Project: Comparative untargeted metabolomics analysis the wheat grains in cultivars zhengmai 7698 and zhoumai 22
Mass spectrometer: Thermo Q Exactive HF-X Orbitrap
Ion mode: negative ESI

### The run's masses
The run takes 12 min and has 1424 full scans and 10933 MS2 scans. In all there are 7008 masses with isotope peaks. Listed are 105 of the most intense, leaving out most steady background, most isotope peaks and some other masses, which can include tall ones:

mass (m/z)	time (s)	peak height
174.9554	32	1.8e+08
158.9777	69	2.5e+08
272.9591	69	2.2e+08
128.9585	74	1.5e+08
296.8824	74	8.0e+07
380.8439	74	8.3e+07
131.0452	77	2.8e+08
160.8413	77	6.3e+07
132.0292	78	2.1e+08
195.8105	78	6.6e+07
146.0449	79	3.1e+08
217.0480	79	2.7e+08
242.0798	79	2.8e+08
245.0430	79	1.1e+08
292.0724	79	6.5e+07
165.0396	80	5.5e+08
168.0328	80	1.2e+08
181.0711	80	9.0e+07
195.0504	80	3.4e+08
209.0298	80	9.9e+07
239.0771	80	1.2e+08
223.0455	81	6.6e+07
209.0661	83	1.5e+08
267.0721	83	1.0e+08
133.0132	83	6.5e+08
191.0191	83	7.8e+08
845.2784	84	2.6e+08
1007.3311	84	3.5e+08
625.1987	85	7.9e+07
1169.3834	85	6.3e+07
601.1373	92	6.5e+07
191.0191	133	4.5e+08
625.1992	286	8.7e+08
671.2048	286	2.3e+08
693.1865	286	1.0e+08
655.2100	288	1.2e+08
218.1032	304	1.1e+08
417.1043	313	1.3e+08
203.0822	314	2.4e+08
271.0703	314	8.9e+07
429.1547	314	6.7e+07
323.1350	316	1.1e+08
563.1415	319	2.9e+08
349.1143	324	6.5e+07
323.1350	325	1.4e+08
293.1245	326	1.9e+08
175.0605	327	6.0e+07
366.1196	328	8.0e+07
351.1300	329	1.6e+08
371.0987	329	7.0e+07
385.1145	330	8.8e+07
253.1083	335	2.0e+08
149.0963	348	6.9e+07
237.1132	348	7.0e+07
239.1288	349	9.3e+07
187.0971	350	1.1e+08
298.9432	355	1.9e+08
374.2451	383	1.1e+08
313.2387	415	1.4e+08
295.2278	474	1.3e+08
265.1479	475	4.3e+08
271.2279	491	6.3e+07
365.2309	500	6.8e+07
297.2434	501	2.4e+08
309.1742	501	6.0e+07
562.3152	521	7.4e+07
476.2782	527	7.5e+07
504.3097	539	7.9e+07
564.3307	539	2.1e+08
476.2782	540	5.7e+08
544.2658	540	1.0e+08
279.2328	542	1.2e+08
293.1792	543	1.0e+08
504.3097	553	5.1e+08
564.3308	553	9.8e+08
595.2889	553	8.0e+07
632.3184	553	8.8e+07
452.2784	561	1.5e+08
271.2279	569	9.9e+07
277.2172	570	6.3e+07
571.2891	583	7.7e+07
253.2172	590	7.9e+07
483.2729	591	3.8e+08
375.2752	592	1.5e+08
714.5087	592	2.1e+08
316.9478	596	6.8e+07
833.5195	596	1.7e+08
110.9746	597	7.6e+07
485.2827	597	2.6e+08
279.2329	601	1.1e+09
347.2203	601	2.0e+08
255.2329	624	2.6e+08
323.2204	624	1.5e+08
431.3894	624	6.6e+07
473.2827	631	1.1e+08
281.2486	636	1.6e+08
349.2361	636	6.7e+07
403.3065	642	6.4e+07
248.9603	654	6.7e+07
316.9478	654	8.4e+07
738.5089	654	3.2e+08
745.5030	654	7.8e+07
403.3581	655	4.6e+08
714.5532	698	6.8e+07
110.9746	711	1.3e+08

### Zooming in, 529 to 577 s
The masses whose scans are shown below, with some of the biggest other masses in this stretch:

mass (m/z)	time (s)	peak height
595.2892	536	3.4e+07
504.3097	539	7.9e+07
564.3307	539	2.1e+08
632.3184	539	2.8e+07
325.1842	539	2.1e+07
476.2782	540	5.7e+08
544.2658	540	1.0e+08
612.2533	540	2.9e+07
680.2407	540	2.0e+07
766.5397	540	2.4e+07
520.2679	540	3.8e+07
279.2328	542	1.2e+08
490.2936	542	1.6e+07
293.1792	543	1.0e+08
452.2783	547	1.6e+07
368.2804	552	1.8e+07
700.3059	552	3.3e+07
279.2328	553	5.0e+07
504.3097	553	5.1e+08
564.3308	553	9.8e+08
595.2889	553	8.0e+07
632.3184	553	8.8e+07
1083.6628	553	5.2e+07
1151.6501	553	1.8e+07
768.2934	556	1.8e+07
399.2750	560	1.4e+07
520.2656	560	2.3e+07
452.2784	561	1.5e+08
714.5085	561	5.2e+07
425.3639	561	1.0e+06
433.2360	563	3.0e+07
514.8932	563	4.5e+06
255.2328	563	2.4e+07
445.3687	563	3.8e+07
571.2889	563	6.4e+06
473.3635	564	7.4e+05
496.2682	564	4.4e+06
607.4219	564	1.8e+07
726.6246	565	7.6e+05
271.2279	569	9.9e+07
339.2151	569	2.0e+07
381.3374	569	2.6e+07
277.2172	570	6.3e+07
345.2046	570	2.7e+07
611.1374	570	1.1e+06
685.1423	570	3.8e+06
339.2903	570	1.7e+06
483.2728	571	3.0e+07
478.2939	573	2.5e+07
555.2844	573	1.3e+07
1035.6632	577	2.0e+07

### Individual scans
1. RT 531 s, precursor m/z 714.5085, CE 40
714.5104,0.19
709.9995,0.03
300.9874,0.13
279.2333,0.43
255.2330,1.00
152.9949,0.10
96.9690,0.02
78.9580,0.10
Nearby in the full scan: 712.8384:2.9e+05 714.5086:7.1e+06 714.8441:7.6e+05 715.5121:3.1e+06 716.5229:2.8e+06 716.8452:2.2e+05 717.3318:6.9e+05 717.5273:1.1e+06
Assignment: The ion is C39H73NO8P-. This scan alone may not settle the call.

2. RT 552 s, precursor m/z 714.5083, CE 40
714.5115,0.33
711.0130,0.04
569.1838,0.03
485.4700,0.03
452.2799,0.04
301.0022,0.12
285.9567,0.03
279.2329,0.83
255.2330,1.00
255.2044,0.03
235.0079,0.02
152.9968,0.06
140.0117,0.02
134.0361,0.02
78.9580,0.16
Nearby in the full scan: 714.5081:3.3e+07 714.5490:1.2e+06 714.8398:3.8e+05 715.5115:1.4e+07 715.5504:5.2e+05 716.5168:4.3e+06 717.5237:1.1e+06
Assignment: Level 3: PE 16:0_18:2 | C39H74NO8P | [M-H]-. Double-bond positions are not determined.

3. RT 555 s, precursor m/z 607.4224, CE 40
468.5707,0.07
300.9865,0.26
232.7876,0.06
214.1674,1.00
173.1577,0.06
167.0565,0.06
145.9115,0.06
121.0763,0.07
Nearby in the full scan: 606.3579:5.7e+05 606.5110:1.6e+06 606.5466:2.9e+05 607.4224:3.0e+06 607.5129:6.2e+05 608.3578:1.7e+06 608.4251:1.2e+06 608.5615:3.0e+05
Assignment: Unassigned.

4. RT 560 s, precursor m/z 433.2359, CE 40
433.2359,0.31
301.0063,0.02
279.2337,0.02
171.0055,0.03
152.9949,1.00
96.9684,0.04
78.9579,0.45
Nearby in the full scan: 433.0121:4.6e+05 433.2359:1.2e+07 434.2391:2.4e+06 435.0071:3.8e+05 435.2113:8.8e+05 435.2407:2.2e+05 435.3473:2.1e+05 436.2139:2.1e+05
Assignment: Fragment formulas: 152.9949 C3H6O5P-, 96.9684 H2O4P-, 78.9579 O3P-. The ion is C21H38O7P-.

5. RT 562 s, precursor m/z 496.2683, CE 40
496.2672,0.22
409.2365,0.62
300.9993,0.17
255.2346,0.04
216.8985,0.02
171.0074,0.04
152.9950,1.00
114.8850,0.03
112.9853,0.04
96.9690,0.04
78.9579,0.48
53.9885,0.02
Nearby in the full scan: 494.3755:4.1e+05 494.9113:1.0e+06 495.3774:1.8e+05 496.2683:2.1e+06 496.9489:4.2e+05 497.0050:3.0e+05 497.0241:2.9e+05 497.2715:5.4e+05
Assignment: Diagnostic: 152.9950 glycerophosphate minus water, 96.9690 dihydrogen phosphate, 78.9579 metaphosphate. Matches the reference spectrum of LPS 16:0: C22H44NO9P, ion [M-H]-. Branching and the place of the chain on the backbone are not determined. (lysophosphatidylserine)

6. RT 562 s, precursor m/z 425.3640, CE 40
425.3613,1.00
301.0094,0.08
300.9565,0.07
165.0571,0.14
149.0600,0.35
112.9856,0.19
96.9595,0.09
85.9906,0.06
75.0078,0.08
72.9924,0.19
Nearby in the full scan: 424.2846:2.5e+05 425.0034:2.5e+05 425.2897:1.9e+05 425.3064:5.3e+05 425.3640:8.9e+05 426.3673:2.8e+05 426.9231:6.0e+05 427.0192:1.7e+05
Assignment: Unknown. The spectrum may be mixed.

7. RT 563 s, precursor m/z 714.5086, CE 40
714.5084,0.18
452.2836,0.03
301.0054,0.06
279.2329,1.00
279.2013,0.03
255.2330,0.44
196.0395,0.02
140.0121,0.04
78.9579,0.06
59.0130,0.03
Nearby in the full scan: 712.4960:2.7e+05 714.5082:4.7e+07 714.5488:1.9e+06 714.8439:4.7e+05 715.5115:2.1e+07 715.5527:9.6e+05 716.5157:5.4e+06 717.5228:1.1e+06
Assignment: phosphatidylethanolamine; PE 16:0_18:2; C39H74NO8P; [M-H]-. Chain lengths come from the fragments; sn-positions and double-bond positions are open.

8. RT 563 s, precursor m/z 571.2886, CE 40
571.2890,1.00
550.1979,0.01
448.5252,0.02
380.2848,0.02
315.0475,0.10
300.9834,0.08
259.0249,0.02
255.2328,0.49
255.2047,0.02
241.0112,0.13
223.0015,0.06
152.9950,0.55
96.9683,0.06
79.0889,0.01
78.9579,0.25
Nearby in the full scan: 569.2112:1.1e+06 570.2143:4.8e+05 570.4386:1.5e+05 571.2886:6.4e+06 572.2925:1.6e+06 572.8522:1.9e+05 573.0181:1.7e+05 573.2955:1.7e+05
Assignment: Assigned product ions: 315.0475 C9H16O10P-, 241.0112 C6H10O8P-, 152.9950 C3H6O5P-, 78.9579 O3P-. [M-H]- of LPI 16:0, C25H49O12P (rule-based lipid annotation).

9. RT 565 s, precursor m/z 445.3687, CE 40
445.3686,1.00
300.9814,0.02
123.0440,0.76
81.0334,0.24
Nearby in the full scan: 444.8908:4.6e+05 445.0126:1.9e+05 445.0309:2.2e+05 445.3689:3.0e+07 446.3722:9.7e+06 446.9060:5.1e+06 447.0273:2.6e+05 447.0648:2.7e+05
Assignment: Assigned ions: 123.0440 C7H7O2-, 81.0334 C5H5O-. Ion C29H49O3-, likely [M-H]- of C29H50O3; structure open.
Candidates for C29H50O3 [M-H]-, with the chance of each:
5-(2'-Oxotricosyl)Resorcinol, CCCCCCCCCCCCCCCCCCCCCC(=O)Cc1cc(O)cc(O)c1: 0.33
something else: 0.67

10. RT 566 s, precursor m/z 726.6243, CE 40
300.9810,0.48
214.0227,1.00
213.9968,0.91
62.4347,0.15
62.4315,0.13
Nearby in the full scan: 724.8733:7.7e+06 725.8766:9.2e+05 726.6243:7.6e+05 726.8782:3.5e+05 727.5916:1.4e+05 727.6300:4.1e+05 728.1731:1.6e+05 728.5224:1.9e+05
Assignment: Tentative composition C43H84NO7-. Another ion of the same compound would help confirm this. Some main peaks are unassigned, so the spectrum may be mixed. The spectrum may be mixed.

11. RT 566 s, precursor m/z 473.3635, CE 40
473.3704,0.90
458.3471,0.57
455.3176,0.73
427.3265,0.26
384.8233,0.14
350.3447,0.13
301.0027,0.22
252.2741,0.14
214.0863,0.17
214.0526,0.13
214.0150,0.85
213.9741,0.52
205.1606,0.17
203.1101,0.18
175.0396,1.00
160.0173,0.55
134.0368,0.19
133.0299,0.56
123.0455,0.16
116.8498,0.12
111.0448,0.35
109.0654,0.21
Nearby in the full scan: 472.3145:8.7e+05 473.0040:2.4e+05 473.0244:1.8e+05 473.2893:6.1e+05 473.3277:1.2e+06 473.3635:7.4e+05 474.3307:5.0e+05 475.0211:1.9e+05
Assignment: No confident match or formula. The spectrum may be mixed.

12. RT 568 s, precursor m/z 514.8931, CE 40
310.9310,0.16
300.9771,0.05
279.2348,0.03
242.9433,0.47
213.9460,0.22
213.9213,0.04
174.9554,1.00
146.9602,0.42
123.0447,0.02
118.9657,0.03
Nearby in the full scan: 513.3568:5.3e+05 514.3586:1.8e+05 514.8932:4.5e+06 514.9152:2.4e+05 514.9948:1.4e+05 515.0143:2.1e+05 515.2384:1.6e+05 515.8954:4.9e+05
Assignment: Likely inorganic or metal-containing ion.

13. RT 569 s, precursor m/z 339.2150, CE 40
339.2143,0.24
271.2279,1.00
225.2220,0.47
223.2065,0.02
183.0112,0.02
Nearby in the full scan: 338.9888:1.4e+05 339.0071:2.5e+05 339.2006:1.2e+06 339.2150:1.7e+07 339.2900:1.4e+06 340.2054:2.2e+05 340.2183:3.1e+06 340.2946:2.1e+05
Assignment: The ion is C17H32NaO5-. Another ion of the same compound would help confirm this.

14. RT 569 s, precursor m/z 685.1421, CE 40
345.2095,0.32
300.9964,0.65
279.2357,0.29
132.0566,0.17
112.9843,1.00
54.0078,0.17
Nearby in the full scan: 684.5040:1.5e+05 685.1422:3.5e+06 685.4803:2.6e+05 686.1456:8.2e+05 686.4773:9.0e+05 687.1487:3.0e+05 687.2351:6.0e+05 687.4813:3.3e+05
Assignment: Likely inorganic or metal-containing ion. This scan alone may not settle the call.

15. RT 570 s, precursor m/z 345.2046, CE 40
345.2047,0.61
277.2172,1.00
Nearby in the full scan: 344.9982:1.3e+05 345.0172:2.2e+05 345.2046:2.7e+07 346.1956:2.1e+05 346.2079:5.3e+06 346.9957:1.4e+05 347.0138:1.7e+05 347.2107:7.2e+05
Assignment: The ion is C19H30NaO4-. Another ion of the same compound would help confirm this.

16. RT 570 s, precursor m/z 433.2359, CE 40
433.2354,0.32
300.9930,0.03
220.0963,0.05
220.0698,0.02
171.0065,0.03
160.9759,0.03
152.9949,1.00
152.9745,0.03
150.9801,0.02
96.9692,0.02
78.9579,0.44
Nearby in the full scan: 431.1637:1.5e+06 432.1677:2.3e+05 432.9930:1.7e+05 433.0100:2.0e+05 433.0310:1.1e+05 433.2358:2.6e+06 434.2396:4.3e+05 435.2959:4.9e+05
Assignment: Fragment formulas: 152.9949 C3H6O5P-, 78.9579 O3P-. Ion C21H38O7P-, likely [M-H]- of C21H39O7P; structure open. Class: Glycerophospholipids.

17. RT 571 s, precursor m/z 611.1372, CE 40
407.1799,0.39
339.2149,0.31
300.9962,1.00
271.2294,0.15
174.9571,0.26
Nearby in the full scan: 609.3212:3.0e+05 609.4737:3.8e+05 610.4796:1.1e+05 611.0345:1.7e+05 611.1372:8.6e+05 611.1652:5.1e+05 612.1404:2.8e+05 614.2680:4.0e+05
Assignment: Candidate ion formulas, none certain: C17H33N4O16P2-, score 0.14.

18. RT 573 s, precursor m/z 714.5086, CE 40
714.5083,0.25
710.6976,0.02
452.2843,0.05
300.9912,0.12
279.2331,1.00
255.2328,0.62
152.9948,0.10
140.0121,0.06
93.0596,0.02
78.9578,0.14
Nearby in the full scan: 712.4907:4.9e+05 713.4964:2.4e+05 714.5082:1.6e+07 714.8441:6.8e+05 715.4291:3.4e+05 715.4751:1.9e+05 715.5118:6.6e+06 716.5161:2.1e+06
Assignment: Peaks explained: 152.9948 C3H6O5P-, 78.9578 O3P-. The fragments point to phosphatidylethanolamine: PE 16:0_18:2, C39H74NO8P, [M-H]-. Chain lengths come from the fragments; sn-positions and double-bond positions are open.

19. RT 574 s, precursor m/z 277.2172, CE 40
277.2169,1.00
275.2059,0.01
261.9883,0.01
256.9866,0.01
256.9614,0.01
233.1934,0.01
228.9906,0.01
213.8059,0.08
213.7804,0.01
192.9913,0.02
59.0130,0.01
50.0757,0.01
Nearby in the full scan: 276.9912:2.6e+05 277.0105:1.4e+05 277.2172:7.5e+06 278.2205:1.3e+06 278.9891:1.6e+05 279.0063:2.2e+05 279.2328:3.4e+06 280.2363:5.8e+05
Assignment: Tentative composition C18H29O2-.

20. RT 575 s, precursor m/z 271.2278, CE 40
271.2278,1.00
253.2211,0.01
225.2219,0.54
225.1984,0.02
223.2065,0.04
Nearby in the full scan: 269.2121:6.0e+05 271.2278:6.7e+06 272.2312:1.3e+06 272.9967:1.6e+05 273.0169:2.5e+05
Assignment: Precursor loses CH2O2 to 225.2219. The ion is C16H31O3-. Class: Fatty Acyls. This scan alone may not settle the call.

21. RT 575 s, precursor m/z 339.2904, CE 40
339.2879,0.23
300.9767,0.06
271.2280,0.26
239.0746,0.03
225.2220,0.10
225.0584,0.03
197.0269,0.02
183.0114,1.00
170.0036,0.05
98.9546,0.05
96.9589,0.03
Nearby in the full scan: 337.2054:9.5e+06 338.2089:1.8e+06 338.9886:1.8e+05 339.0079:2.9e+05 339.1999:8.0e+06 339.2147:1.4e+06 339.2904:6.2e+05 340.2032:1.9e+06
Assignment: The ion is C21H39O3-. This scan alone may not settle the call. The spectrum may be mixed.

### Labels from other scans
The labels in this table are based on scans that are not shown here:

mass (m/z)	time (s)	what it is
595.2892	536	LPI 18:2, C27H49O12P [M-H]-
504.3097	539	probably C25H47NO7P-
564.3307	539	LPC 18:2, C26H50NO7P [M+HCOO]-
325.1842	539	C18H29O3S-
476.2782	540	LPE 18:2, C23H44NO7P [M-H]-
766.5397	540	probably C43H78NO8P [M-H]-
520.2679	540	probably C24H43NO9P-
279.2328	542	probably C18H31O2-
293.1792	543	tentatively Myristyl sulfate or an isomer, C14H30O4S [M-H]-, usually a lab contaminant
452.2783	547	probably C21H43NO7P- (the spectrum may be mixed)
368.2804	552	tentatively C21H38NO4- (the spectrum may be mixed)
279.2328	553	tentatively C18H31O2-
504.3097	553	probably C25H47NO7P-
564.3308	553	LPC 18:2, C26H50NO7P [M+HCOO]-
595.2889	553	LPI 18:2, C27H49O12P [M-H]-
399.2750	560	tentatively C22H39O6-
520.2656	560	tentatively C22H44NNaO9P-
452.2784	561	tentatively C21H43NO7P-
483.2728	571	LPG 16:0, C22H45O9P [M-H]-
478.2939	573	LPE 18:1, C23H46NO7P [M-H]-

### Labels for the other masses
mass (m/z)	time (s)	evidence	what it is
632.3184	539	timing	probably [M+HCOO+HCOONa]- of the molecule that gives 564.3307 (LPC 18:2)
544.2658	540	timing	probably [M-H+HCOONa]- of the molecule that gives 476.2782 (LPE 18:2)
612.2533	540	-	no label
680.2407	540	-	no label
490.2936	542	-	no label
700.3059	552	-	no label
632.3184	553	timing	probably [M+HCOO+HCOONa]- of the molecule that gives 564.3308 (LPC 18:2)
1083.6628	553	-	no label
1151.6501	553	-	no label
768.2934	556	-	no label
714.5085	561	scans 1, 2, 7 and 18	PE 16:0_18:2, C39H74NO8P [M-H]-
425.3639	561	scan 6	no label
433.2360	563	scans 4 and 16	probably C21H39O7P [M-H]-
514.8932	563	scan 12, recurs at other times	probably an inorganic or metal-containing ion (perhaps background, or a peak's tail)
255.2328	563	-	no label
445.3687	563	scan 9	probably C29H50O3 [M-H]-
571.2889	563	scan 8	LPI 16:0, C25H49O12P [M-H]-
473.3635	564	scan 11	no label
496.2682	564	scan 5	putatively LPS 16:0, C22H44NO9P [M-H]-
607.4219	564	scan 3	no label
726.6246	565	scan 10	tentatively C43H84NO7- (the spectrum may be mixed)
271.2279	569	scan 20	probably C16H31O3-
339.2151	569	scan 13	probably C17H32NaO5-
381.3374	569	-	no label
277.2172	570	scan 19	tentatively C18H29O2-
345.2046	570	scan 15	probably C19H30NaO4-
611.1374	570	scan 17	no label
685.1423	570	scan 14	probably an inorganic or metal-containing ion
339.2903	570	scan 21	probably C21H39O3- (the spectrum may be mixed)
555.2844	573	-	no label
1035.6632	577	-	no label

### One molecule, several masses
- At 539 s, 2 masses probably come from one molecule, LPC 18:2 (C26H50NO7P): 564.3307 [M+HCOO]- and 632.3184 [M+HCOO+HCOONa]-.
- At 540 s, 2 masses probably come from one molecule, LPE 18:2 (C23H44NO7P): 476.2782 [M-H]- and 544.2658 [M-H+HCOONa]-.
- At 553 s, 2 masses probably come from one molecule, LPC 18:2 (C26H50NO7P): 564.3308 [M+HCOO]- and 632.3184 [M+HCOO+HCOONa]-.